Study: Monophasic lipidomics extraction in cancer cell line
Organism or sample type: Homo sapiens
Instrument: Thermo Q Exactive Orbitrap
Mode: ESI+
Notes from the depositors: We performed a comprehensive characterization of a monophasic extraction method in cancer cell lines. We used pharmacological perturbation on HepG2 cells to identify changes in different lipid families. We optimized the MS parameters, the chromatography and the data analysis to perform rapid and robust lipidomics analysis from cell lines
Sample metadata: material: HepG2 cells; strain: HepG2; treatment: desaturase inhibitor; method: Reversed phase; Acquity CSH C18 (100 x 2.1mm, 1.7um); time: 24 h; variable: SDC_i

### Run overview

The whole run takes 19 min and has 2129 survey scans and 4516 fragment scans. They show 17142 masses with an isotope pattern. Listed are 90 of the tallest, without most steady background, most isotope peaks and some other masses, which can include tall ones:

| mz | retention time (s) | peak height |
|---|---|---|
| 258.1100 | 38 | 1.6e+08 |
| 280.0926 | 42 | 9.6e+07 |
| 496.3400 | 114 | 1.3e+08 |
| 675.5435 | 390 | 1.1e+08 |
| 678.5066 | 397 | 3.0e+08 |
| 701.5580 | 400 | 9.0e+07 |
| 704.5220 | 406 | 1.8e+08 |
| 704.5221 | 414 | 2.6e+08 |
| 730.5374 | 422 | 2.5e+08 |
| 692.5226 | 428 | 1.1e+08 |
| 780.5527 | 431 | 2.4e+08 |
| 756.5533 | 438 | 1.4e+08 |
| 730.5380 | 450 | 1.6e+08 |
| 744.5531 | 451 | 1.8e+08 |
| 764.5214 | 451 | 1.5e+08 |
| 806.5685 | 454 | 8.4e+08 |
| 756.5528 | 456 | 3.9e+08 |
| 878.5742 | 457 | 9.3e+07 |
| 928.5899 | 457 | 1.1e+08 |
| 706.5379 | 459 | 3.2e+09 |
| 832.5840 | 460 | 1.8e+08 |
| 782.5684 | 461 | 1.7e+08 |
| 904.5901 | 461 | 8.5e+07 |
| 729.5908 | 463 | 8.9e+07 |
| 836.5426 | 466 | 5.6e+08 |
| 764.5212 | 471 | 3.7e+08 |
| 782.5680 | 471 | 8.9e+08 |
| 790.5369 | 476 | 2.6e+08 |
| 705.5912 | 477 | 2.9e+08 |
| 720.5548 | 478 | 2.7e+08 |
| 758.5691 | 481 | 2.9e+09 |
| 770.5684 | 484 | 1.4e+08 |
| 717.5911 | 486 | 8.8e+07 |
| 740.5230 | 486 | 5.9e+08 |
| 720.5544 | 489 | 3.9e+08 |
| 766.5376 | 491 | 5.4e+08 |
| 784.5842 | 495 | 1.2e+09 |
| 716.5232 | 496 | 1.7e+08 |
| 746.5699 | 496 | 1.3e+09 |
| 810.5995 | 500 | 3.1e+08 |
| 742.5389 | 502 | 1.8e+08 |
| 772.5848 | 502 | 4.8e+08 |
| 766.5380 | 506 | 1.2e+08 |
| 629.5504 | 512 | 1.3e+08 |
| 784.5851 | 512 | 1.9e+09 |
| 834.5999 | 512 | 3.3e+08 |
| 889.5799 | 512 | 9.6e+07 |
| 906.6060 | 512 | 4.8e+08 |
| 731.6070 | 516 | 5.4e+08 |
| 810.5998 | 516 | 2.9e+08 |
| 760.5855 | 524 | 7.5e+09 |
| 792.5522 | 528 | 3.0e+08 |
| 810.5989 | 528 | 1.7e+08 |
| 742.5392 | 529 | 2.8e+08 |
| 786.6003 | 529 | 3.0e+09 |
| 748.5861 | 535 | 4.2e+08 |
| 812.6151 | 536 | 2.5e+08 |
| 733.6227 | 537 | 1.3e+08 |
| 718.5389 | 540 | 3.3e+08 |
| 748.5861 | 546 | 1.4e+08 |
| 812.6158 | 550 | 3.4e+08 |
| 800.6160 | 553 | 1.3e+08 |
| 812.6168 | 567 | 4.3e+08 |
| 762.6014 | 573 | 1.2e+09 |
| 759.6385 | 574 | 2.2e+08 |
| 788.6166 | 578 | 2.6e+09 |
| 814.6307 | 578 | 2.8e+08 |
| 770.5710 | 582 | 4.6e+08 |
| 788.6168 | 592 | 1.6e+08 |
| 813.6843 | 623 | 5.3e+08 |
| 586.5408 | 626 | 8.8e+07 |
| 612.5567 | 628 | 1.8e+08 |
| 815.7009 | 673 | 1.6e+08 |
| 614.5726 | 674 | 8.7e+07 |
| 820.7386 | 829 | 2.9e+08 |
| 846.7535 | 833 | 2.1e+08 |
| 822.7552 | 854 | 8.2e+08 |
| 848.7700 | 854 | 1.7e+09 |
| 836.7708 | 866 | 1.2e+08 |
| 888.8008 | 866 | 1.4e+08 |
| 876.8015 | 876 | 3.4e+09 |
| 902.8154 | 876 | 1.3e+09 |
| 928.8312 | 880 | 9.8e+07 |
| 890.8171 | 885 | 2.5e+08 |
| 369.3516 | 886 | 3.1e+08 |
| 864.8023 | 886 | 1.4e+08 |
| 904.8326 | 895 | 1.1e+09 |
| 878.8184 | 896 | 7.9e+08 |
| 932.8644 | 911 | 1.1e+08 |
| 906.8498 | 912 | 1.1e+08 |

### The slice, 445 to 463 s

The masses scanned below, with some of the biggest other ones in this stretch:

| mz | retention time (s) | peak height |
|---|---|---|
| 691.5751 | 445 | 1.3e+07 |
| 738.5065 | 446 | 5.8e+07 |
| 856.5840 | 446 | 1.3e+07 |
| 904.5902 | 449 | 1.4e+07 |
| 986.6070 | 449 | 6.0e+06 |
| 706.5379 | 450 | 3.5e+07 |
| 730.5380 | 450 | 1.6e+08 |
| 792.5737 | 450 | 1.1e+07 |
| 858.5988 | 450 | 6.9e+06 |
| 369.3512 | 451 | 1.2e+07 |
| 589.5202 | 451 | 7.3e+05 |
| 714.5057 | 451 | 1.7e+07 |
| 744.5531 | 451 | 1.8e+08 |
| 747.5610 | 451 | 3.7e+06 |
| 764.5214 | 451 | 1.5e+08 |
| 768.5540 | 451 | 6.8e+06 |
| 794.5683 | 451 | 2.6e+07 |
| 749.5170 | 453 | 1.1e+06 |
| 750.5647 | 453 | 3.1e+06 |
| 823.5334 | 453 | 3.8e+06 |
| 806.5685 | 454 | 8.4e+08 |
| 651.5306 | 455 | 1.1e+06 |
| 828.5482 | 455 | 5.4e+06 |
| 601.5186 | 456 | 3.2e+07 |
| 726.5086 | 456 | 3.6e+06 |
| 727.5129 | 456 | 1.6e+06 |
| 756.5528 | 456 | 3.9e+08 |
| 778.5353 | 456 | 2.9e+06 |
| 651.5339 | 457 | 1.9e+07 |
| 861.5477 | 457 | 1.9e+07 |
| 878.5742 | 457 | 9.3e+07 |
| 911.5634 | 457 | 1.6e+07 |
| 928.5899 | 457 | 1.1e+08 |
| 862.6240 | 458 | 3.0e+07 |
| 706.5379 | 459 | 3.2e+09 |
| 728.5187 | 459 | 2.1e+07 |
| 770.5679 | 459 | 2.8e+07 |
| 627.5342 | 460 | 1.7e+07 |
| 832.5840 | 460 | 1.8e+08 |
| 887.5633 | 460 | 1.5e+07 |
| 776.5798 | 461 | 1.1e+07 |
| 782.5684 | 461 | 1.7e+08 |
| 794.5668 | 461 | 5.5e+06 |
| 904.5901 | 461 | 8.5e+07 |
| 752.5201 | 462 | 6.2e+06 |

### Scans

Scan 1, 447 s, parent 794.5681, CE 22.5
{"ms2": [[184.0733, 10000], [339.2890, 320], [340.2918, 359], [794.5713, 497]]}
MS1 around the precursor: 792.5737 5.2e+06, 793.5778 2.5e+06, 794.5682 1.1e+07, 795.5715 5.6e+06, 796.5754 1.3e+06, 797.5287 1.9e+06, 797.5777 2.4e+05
Tentative composition C45H81NO8P+.
Fragment ions: 184.0733: C5H15NO4P+; 794.5713: precursor

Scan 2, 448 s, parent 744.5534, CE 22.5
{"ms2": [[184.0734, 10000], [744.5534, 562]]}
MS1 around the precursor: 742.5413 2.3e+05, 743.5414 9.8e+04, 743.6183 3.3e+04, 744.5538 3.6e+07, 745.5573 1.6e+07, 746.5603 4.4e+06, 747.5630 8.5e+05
Ion C41H79NO8P+, likely [M+H]+ of C41H78NO8P; structure open. Class: Glycerophospholipids.
Fragment ions: 184.0734: C5H15NO4P+; 744.5534: precursor

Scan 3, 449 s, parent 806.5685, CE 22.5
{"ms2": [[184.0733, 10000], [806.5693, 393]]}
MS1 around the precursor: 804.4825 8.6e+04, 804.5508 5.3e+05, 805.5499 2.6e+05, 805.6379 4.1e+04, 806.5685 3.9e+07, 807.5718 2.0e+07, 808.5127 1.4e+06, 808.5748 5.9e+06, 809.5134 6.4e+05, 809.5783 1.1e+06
Ion C46H81NO8P+, likely [M+H]+ of C46H80NO8P; structure open. Class: Glycerophospholipids.
Fragment ions: 184.0733: C5H15NO4P+; 806.5693: precursor

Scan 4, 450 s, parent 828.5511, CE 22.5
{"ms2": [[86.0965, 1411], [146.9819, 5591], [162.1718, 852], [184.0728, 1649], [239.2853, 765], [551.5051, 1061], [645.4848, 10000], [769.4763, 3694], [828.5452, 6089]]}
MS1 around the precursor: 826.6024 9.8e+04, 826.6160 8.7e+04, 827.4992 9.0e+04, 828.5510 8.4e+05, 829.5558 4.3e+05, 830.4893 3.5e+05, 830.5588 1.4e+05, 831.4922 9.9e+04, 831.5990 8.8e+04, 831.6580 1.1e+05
Elutes with scan 3, and together they fit one molecule, C46H80NO8P, as [M+H]+ there and [M+Na]+ here. From this scan alone: Neutral losses: C3H9N to 769.4763. Low-mass fragments fit 162.1718 C6H20N5+, 86.0965 C5H12N+. No formula scored well. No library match.

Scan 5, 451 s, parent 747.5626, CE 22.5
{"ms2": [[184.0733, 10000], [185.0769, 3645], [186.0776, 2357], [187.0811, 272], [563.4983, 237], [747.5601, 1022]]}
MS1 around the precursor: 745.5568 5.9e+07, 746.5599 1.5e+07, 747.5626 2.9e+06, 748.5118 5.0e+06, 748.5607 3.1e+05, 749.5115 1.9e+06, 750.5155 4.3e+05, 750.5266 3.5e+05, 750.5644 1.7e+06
Tentative composition C40H80N2O8P+. This ion alone may not settle the call.
Fragment ions: 184.0733: C5H15NO4P+; 747.5601: precursor

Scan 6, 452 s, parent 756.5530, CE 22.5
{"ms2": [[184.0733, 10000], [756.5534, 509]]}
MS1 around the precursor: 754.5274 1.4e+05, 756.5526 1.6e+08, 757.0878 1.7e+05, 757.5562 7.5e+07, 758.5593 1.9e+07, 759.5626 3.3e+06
Ion C42H79NO8P+, likely [M+H]+ of C42H78NO8P; structure open. Class: Glycerophospholipids.
Fragment ions: 184.0733: C5H15NO4P+; 756.5534: precursor

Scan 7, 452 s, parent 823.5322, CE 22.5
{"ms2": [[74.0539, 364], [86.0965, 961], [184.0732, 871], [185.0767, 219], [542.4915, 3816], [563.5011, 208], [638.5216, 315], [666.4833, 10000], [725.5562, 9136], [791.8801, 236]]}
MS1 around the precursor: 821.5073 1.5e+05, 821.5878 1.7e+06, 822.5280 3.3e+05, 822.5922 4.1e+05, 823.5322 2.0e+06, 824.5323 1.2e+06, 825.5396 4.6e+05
Tentatively the lipid PS 39:6 (C45H76NO10P, [M+H]+). The selected precursor is its M+1 isotope peak.

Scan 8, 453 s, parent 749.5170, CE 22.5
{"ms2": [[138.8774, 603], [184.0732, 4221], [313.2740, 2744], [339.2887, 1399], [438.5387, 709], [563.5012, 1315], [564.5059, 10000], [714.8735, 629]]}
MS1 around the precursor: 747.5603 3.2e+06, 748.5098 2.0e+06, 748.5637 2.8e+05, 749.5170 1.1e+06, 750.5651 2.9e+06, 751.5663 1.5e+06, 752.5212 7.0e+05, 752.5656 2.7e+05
Likely the lipid PS 33:1 (C39H74NO10P, [M+H]+). The selected precursor is its M+1 isotope peak.

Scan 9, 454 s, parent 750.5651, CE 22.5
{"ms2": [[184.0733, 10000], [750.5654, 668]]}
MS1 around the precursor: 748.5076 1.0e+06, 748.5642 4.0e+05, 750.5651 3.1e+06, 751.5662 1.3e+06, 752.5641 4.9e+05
The ion is C40H81NO9P+.
Fragment ions: 184.0733: C5H15NO4P+; 750.5654: precursor

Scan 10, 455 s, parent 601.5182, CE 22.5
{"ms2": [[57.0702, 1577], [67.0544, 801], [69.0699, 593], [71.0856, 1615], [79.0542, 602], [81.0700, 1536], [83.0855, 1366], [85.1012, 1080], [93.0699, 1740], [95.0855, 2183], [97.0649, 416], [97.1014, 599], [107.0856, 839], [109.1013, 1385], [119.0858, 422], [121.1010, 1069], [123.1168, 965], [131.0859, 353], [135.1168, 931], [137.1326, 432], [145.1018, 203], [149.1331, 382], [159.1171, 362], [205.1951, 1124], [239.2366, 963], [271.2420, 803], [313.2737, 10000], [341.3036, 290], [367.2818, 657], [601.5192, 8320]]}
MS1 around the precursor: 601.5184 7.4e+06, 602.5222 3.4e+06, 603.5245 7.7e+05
Tentative composition C39H69O4+.
Fragment ions: 57.0702: C4H9+; 67.0544: C5H7+; 69.0699: C5H9+; 71.0856: C5H11+; 79.0542: C6H7+; 81.0700: C6H9+; 83.0855: C6H11+; 85.1012: C6H13+; 93.0699: C7H9+; 95.0855: C7H11+; 97.0649: C6H9O+; 97.1014: C7H13+; 107.0856: C8H11+; 109.1013: C8H13+; 119.0858: C9H11+; 121.1010: C9H13+; 123.1168: C9H15+; 135.1168: C10H15+; 137.1326: C10H17+; 205.1951: C15H25+; 239.2366: C16H31O+; 271.2420: C20H31+; 313.2737: C19H37O3+; 601.5192: precursor

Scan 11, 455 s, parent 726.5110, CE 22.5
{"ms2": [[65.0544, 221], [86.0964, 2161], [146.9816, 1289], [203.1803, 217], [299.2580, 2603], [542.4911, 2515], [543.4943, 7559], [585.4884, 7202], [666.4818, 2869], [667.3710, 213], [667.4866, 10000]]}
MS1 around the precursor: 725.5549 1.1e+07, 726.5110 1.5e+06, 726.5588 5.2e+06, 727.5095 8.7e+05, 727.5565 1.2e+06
The ion is C40H73NO8P+. Class: Glycerophospholipids. The spectrum may be mixed.
Fragment ions: 86.0964: C5H12N+; 299.2580: C18H35O3+; 542.4911: C36H64NO2+; 585.4884: C38H65O4+; 666.4818: C38H69NO6P+ (loss of C2H4O2)

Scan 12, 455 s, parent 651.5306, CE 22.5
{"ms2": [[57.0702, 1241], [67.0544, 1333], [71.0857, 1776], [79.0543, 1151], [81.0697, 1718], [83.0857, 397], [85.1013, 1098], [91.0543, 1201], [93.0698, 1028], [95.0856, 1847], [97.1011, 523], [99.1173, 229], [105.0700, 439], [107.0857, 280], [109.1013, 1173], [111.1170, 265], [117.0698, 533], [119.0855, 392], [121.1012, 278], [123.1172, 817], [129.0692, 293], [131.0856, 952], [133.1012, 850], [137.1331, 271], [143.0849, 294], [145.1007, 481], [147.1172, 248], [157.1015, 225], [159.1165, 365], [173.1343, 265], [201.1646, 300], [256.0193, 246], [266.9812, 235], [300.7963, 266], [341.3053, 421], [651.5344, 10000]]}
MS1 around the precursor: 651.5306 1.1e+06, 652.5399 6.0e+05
Tentative composition C43H71O4+.
Fragment ions: 57.0702: C4H9+; 67.0544: C5H7+; 71.0857: C5H11+; 79.0543: C6H7+; 81.0697: C6H9+; 83.0857: C6H11+; 85.1013: C6H13+; 91.0543: C7H7+; 93.0698: C7H9+; 95.0856: C7H11+; 97.1011: C7H13+; 99.1173: C7H15+; 105.0700: C8H9+; 107.0857: C8H11+; 109.1013: C8H13+; 111.1170: C8H15+; 117.0698: C9H9+; 119.0855: C9H11+; 121.1012: C9H13+; 123.1172: C9H15+; 129.0692: C10H9+; 131.0856: C10H11+; 133.1012: C10H13+; 137.1331: C10H17+; 143.0849: C11H11+; 145.1007: C11H13+; 147.1172: C11H15+; 157.1015: C12H13+; 159.1165: C12H15+; 201.1646: C15H21+; 341.3053: C21H41O3+; 651.5344: precursor

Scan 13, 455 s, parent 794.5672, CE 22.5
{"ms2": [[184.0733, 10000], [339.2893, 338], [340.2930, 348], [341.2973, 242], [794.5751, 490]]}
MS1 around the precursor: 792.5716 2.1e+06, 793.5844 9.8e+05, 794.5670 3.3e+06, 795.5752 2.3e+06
Ion C45H81NO8P+, likely [M+H]+ of C45H80NO8P; structure open.
Fragment ions: 184.0733: C5H15NO4P+; 794.5751: precursor

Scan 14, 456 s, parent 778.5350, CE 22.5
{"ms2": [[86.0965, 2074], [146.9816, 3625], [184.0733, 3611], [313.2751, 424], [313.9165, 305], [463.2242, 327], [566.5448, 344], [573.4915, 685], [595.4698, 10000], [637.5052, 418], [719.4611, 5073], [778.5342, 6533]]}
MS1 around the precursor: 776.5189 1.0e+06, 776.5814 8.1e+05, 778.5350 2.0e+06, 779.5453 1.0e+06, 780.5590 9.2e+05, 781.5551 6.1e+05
Tentative composition C42H78NNaO8P+. Class: Glycerophospholipids.
Fragment ions: 86.0965: C5H12N+; 146.9816: C2H5NaO4P+; 313.2751: C19H37O3+; 719.4611: C39H69NaO8P+ (loss of C3H9N); 778.5342: precursor

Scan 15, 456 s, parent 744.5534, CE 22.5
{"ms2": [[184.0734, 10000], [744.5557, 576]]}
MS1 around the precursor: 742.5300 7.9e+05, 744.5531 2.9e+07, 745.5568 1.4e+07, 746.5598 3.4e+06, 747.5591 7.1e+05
Ion C41H79NO8P+, likely [M+H]+ of C41H78NO8P; structure open.
Fragment ions: 184.0734: C5H15NO4P+; 744.5557: precursor

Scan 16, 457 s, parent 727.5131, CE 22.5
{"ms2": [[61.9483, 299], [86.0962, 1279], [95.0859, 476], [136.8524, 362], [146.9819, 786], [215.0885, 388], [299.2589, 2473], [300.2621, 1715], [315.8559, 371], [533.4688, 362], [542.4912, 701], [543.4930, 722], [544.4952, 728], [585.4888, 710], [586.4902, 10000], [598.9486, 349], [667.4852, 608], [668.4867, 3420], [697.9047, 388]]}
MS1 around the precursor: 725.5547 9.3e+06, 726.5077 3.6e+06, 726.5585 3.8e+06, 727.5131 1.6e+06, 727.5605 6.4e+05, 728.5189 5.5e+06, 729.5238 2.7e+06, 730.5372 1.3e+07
Tentative composition C40H73NO8P+.

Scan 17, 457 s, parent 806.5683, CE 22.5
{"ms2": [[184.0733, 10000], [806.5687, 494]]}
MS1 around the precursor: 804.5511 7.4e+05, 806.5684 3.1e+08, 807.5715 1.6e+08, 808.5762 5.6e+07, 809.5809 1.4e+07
Ion C46H81NO8P+, likely [M+H]+ of C46H80NO8P; structure open.
Fragment ions: 184.0733: C5H15NO4P+; 806.5687: precursor

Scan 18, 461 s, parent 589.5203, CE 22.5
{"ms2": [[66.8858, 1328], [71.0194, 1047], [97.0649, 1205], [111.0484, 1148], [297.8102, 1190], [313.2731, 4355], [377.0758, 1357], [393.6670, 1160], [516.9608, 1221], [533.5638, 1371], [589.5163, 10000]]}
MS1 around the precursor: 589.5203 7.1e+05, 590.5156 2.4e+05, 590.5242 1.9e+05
Tentative composition C38H69O4+.

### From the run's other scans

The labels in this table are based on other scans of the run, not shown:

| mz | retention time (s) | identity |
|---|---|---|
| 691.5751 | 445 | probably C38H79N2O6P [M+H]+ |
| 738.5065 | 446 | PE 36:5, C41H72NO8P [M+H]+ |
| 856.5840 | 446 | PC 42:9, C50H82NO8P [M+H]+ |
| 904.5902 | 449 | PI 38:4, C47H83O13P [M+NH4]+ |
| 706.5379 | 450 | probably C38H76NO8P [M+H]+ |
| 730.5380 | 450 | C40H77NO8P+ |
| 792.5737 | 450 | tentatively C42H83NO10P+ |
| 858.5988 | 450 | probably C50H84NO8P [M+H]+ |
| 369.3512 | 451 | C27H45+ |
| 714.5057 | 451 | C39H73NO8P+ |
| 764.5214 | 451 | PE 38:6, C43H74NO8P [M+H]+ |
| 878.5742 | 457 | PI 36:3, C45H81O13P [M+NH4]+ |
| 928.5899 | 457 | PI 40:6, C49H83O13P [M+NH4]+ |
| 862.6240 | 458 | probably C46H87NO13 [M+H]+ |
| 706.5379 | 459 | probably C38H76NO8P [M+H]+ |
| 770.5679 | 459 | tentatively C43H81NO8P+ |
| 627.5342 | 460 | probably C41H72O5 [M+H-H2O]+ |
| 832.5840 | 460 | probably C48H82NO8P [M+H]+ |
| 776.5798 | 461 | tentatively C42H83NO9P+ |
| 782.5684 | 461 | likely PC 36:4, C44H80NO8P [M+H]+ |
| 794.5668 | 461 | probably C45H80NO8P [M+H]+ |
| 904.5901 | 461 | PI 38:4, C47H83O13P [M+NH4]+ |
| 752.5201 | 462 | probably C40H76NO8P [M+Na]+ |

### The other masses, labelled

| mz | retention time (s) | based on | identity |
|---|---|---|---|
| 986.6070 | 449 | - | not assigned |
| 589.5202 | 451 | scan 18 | tentatively C38H69O4+ |
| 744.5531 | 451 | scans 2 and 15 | probably C41H78NO8P [M+H]+ |
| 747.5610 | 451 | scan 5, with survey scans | probably an isotope peak of 744.5531, and not the ion that its scan alone suggests |
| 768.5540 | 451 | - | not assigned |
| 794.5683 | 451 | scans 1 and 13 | probably C45H80NO8P [M+H]+ |
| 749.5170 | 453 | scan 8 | perhaps an isotope peak of C39H75NO10P+ |
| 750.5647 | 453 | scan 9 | C40H81NO9P+ |
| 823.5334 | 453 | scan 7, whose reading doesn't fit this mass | not assigned |
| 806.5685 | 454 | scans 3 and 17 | probably C46H80NO8P [M+H]+ |
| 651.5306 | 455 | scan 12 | tentatively C43H71O4+ |
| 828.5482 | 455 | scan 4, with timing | probably [M+Na]+ of the molecule that gives 806.5685 (C46H80NO8P) |
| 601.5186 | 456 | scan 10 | tentatively C39H69O4+ |
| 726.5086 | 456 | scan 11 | C40H73NO8P+ (the spectrum may be mixed) |
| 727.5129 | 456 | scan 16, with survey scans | probably an isotope peak of 726.5086 |
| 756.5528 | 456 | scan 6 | probably C42H78NO8P [M+H]+ |
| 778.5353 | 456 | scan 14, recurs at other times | tentatively C42H78NNaO8P+ (perhaps background, or a peak's tail) |
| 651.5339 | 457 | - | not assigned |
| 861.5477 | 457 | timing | probably [M+H]+ of the molecule that gives 878.5742 (PI 36:3) |
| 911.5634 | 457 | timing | probably [M+H]+ of the molecule that gives 928.5899 (PI 40:6) |
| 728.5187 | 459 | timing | probably [M+Na]+ of the molecule that gives 706.5379 (C38H76NO8P) |
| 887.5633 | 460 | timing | probably [M+H]+ of the molecule that gives 904.5901 (PI 38:4) |

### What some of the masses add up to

- At 454 s, 2 masses probably come from one molecule, C46H80NO8P: 806.5685 [M+H]+ and 828.5482 [M+Na]+.
- At 457 s, 2 masses probably come from one molecule, PI 40:6 (C49H83O13P): 928.5899 [M+NH4]+ and 911.5634 [M+H]+.
- At 457 s, 2 masses probably come from one molecule, PI 36:3 (C45H81O13P): 878.5742 [M+NH4]+ and 861.5477 [M+H]+.
- At 459 s, 2 masses probably come from one molecule, C38H76NO8P: 706.5379 [M+H]+ and 728.5187 [M+Na]+.
- At 461 s, 2 masses probably come from one molecule, PI 38:4 (C47H83O13P): 904.5901 [M+NH4]+ and 887.5633 [M+H]+.